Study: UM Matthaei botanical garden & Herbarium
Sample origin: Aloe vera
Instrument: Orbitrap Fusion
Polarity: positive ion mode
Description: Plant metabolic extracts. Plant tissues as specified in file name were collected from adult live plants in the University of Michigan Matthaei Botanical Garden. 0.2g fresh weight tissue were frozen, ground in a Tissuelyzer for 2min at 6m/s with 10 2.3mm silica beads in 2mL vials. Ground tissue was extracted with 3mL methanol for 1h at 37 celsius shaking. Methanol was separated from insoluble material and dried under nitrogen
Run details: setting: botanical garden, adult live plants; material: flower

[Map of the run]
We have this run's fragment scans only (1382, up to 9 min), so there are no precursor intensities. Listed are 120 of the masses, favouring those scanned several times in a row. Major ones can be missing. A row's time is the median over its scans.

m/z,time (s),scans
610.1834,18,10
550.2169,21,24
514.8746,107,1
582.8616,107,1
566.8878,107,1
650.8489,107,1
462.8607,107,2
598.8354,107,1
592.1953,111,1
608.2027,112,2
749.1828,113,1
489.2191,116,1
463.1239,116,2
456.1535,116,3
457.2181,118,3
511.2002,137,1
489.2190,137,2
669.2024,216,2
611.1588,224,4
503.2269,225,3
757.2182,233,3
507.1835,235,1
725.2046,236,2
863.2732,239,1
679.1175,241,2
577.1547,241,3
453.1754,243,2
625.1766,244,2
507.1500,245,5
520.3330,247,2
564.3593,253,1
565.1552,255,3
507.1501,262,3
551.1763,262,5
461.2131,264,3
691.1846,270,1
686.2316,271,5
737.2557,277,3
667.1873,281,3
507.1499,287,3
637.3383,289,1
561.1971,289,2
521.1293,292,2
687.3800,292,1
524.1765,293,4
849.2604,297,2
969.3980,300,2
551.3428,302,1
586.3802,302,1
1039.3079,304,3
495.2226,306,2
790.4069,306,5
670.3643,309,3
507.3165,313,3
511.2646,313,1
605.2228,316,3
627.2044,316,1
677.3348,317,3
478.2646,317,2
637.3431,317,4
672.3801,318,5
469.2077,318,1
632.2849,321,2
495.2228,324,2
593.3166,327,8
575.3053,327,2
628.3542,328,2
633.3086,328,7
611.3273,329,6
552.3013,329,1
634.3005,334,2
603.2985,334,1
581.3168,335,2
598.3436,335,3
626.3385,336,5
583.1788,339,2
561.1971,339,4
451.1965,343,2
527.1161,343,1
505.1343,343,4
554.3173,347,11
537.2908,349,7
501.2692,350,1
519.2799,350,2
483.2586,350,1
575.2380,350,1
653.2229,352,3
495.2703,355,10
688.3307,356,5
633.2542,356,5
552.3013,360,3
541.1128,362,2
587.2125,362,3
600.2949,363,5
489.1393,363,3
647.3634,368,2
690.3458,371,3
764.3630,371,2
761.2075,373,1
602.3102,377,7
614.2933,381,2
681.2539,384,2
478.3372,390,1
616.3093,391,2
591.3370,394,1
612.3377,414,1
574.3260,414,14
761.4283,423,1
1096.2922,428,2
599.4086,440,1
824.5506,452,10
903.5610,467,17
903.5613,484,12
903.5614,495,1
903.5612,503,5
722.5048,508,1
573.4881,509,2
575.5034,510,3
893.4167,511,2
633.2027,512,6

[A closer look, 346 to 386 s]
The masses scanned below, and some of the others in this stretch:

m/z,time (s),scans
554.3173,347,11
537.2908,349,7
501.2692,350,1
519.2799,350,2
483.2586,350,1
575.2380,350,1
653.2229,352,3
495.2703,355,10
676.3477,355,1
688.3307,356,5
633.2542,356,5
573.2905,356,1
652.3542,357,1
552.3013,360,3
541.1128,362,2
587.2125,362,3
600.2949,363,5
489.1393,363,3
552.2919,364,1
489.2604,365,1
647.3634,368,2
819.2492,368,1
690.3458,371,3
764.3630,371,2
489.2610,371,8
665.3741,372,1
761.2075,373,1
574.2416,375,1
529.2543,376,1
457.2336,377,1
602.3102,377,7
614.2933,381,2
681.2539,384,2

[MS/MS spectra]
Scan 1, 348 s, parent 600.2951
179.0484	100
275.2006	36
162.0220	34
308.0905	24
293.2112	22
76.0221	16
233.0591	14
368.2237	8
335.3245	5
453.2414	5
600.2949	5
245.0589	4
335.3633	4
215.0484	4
Best ion formula, uncertain: C28H46N3O9S+. Likely class: Carboxylic acids and derivatives.
Possible structures for C28H45N3O9S [M+H]+ (probability): CCC=CCC=CC(CC(=O)CCCCCCCC(=O)O)SCC(NC(=O)CCC(N)C(=O)O)C(=O)NCC(=O)O (in silico) 13%; something else 87%

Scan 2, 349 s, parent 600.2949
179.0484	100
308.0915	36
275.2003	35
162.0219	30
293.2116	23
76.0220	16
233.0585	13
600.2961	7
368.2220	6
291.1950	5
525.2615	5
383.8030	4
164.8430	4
Best ion formula, uncertain: C28H46N3O9S+.

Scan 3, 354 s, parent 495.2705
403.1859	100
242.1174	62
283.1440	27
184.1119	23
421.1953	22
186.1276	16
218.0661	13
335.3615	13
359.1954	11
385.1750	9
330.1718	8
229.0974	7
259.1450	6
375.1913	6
Best ion formula, uncertain: C28H40NaO6+. Another ion of the same compound would help confirm this. Some main peaks are unassigned, so the spectrum may be mixed.

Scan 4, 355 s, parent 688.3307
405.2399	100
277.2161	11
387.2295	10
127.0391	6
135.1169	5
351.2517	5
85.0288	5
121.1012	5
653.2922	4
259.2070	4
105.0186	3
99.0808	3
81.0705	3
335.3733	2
Fragments with one fitting formula: 135.1169 C10H15+, 127.0391 C6H7O3+. Formula candidates: C29H55NO15P+ 0.22.

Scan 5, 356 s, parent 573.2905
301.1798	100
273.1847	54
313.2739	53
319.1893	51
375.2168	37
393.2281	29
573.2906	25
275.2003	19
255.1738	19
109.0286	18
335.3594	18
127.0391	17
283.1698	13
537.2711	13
Composition C28H45O12+; not identified further.

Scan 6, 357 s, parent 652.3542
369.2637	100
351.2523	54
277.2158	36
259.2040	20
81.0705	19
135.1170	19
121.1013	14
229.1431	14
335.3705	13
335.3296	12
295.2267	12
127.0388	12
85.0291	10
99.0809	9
Fragments with one fitting formula: 135.1170 C10H15+, 121.1013 C9H13+, 99.0809 C6H11O+, 85.0291 C4H5O2+, 81.0705 C6H9+.

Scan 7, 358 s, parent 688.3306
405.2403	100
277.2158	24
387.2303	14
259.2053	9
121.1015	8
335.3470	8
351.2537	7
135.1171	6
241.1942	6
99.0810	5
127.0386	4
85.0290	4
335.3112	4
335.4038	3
Fragments with one fitting formula: 135.1171 C10H15+, 121.1015 C9H13+.

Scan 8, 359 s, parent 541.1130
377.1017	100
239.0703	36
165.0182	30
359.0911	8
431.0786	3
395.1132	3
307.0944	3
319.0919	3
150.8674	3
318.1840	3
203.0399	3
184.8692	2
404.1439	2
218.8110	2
Likely formula C30H20O10 ([M+H]+, ion C30H21O10+).

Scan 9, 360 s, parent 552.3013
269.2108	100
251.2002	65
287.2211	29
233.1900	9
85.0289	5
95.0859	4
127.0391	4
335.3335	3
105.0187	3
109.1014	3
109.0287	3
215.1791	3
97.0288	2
Likely formula C25H42O12 ([M+NH4]+, ion C25H46NO12+).

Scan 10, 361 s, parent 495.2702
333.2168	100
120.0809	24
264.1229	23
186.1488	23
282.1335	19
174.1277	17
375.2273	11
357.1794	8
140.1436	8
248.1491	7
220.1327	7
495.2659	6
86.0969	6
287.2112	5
Neutral losses: C6H10O5 to 333.2168. Best ion formula, uncertain: C25H39N2O8+.

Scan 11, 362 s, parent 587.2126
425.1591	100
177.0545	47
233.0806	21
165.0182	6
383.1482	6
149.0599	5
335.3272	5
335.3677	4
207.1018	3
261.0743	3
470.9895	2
Neutral losses: C6H10O5 to 425.1591. Best ion formula, uncertain: C28H36NaO12+. A better scan would help confirm this.

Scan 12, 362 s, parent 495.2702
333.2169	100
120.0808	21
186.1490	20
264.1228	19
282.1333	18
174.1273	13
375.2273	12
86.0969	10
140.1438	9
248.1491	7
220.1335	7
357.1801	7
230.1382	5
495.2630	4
Neutral losses: C6H10O5 to 333.2169. Best ion formula, uncertain: C25H39N2O8+.

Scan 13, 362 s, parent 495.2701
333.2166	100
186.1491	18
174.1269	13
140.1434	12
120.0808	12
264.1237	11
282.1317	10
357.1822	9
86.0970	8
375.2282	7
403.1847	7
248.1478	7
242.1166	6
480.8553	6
Neutral losses: C6H10O5 to 333.2166. Best ion formula, uncertain: C25H39N2O8+.

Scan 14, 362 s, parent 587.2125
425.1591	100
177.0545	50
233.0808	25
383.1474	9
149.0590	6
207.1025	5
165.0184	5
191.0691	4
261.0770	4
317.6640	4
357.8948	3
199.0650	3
Neutral losses: C6H10O5 to 425.1591. Best ion formula, uncertain: C28H36NaO12+. A better scan would help confirm this.

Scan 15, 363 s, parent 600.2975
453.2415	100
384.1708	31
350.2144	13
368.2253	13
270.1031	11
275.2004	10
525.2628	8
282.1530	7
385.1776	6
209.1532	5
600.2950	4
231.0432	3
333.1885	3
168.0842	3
Best ion formula, uncertain: C27H47NNaO12+. Another ion of the same compound would help confirm this.

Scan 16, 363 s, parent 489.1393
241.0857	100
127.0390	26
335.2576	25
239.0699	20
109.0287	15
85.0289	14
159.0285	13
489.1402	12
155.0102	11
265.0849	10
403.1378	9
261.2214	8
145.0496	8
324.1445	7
Likely formula C24H24O11 ([M+H]+, ion C24H25O11+).

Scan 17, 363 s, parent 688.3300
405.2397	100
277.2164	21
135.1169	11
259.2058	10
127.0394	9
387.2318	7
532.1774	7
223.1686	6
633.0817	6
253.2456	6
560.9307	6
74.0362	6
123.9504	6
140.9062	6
Fragments with one fitting formula: 135.1169 C10H15+, 127.0394 C6H7O3+.

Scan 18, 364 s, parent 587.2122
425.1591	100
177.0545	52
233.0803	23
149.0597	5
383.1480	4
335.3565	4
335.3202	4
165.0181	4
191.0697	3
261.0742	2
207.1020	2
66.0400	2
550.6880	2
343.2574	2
Neutral losses: C6H10O5 to 425.1591. Best ion formula, uncertain: C28H36NaO12+. A better scan would help confirm this.

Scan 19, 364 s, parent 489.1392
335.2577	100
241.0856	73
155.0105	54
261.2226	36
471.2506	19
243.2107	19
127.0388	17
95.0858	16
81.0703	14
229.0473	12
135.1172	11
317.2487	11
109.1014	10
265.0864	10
Likely formula C24H24O11 ([M+H]+, ion C24H25O11+). Some main peaks are unassigned, so the spectrum may be mixed.

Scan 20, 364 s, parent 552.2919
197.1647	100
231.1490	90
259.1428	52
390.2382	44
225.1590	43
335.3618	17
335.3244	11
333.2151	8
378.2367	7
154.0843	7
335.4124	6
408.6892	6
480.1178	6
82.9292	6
Neutral losses: C6H10O5 to 390.2382. Formula candidates: C27H42N3O9+ 0.11.

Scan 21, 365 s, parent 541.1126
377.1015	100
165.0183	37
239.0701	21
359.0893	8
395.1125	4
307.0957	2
Likely formula C30H20O10 ([M+H]+, ion C30H21O10+).

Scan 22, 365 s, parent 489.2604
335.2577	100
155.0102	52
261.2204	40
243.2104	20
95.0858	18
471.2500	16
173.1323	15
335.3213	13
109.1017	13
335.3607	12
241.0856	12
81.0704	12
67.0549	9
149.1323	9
Neutral losses: H2O to 471.2500. Best ion formula, uncertain: C24H42O8P+. Likely class: Glycerophospholipids.

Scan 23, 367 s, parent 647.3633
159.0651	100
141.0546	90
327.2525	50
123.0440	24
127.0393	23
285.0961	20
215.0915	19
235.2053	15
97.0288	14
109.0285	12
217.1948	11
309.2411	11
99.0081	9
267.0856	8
Fragments with one fitting formula: 127.0393 C6H7O3+, 109.0285 C6H5O2+, 99.0081 C4H3O3+, 97.0288 C5H5O2+.

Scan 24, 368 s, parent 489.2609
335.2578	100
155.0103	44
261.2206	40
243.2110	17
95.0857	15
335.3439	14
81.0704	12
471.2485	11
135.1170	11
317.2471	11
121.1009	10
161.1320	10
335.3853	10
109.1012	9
Best ion formula, uncertain: C24H42O8P+. Likely class: Glycerophospholipids.

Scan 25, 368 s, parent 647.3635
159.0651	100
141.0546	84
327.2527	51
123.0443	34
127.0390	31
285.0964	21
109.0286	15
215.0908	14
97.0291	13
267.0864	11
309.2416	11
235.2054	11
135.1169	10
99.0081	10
Fragments with one fitting formula: 135.1169 C10H15+, 123.0443 C7H7O2+, 109.0286 C6H5O2+, 99.0081 C4H3O3+, 97.0291 C5H5O2+.

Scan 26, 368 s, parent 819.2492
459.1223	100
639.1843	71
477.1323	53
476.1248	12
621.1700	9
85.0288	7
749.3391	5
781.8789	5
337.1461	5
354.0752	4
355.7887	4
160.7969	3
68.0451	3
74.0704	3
Neutral losses: C6H12O6 to 639.1843. Likely formula C42H42O17 ([M+H]+, ion C42H43O17+). Likely class: Anthracenes.

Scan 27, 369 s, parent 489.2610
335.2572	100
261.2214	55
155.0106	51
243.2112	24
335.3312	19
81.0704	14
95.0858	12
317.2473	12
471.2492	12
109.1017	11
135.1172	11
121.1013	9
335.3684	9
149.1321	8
Neutral losses: H2O to 471.2492. Best ion formula, uncertain: C24H42O8P+. Likely class: Glycerophospholipids.

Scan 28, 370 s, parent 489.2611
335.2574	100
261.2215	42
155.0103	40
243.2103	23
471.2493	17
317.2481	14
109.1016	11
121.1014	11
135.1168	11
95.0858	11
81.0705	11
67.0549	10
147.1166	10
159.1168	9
Neutral losses: H2O to 471.2493. Best ion formula, uncertain: C24H42O8P+. Likely class: Glycerophospholipids.

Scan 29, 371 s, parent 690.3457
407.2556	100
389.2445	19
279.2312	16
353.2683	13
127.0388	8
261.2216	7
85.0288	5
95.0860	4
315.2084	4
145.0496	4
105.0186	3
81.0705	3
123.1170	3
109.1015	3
Fragments with one fitting formula: 85.0288 C4H5O2+. Formula candidates: C29H57NO15P+ 0.23.

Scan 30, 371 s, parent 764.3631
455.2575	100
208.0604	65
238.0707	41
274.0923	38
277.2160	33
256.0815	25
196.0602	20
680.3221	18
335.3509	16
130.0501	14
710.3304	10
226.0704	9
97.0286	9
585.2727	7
Fragments with one fitting formula: 130.0501 C5H8NO3+, 97.0286 C5H5O2+.

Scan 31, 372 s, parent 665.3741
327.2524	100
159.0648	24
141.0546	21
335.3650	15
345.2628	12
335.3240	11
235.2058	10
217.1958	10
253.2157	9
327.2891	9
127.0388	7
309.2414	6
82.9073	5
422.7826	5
Formula candidates: C32H57O14+ 0.72. Top candidate: [M+H]+ of C32H56O14.

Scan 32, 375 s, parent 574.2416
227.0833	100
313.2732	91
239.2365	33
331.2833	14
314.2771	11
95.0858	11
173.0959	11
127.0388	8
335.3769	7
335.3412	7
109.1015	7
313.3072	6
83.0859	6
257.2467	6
Fragments with one fitting formula: 109.1015 C8H13+, 95.0858 C7H11+, 83.0859 C6H11+. Formula candidates: C26H41NO11P+ 0.47.

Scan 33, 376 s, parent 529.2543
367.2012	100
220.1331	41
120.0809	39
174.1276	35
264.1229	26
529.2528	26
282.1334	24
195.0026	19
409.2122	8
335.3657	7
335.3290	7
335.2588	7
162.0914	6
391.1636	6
Neutral losses: C6H10O5 to 367.2012. Fragments with one fitting formula: 174.1276 C12H16N+, 120.0809 C8H10N+. Possible markers: 120.0809 (phenylalanine immonium). Formula candidates: C28H37N2O8+ 0.77. Top candidate: [M+H]+ of C28H36N2O8.

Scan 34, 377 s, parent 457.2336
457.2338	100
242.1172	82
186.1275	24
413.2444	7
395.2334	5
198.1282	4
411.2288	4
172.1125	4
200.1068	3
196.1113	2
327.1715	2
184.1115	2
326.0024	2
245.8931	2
Best ion formula, uncertain: C25H33N2O6+.

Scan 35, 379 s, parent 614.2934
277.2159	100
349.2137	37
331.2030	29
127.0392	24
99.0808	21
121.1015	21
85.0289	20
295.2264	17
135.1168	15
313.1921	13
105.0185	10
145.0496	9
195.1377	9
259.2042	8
Fragments with one fitting formula: 135.1168 C10H15+, 127.0392 C6H7O3+, 121.1015 C9H13+, 99.0808 C6H11O+, 85.0289 C4H5O2+. Formula candidates: C31H45NNaO10+ 0.09.

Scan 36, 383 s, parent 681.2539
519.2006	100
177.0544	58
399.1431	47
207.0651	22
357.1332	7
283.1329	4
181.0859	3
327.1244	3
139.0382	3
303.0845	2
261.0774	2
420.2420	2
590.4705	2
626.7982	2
Neutral losses: C6H10O5 to 519.2006. Likely formula C35H38N4O9 ([M+Na]+, ion C35H38N4NaO9+). Another ion of the same compound would help confirm this.

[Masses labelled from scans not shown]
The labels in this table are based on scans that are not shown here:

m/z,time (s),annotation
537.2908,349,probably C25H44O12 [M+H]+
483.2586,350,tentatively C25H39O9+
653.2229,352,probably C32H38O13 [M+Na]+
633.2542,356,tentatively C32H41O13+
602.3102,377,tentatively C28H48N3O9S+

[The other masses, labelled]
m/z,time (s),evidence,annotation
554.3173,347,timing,probably [M+NH4]+ of the molecule that gives 537.2908 (C25H44O12)
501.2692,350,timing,probably [M+H-2H2O]+ of the molecule that gives 537.2908 (C25H44O12)
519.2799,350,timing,probably [M+H-H2O]+ of the molecule that gives 537.2908 (C25H44O12)
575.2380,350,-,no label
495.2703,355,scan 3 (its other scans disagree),tentatively C28H40NaO6+ (the spectrum may be mixed)
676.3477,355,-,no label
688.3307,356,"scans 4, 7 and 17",no label
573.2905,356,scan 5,C28H45O12+
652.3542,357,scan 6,no label
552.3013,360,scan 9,probably C25H42O12 [M+NH4]+
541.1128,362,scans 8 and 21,probably C30H20O10 [M+H]+
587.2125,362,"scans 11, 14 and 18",tentatively C28H36NaO12+
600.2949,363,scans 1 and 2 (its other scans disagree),tentatively C28H46N3O9S+
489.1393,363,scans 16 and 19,probably C24H24O11 [M+H]+
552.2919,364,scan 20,no label
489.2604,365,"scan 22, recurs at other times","tentatively C24H42O8P+ (perhaps background, or a peak's tail)"
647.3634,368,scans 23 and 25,no label
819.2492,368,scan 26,probably C42H42O17 [M+H]+
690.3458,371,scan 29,no label
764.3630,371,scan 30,no label
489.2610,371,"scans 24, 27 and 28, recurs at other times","tentatively C24H42O8P+ (perhaps background, or a peak's tail)"
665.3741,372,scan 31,no label
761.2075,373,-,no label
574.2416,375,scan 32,no label
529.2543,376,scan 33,no label
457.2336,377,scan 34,tentatively C25H33N2O6+
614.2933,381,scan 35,no label
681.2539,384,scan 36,probably C35H38N4O9 [M+Na]+

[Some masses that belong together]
- At 349 s, 4 masses probably come from one molecule, C25H44O12: 537.2908 [M+H]+, 554.3173 [M+NH4]+, 519.2799 [M+H-H2O]+ and 501.2692 [M+H-2H2O]+.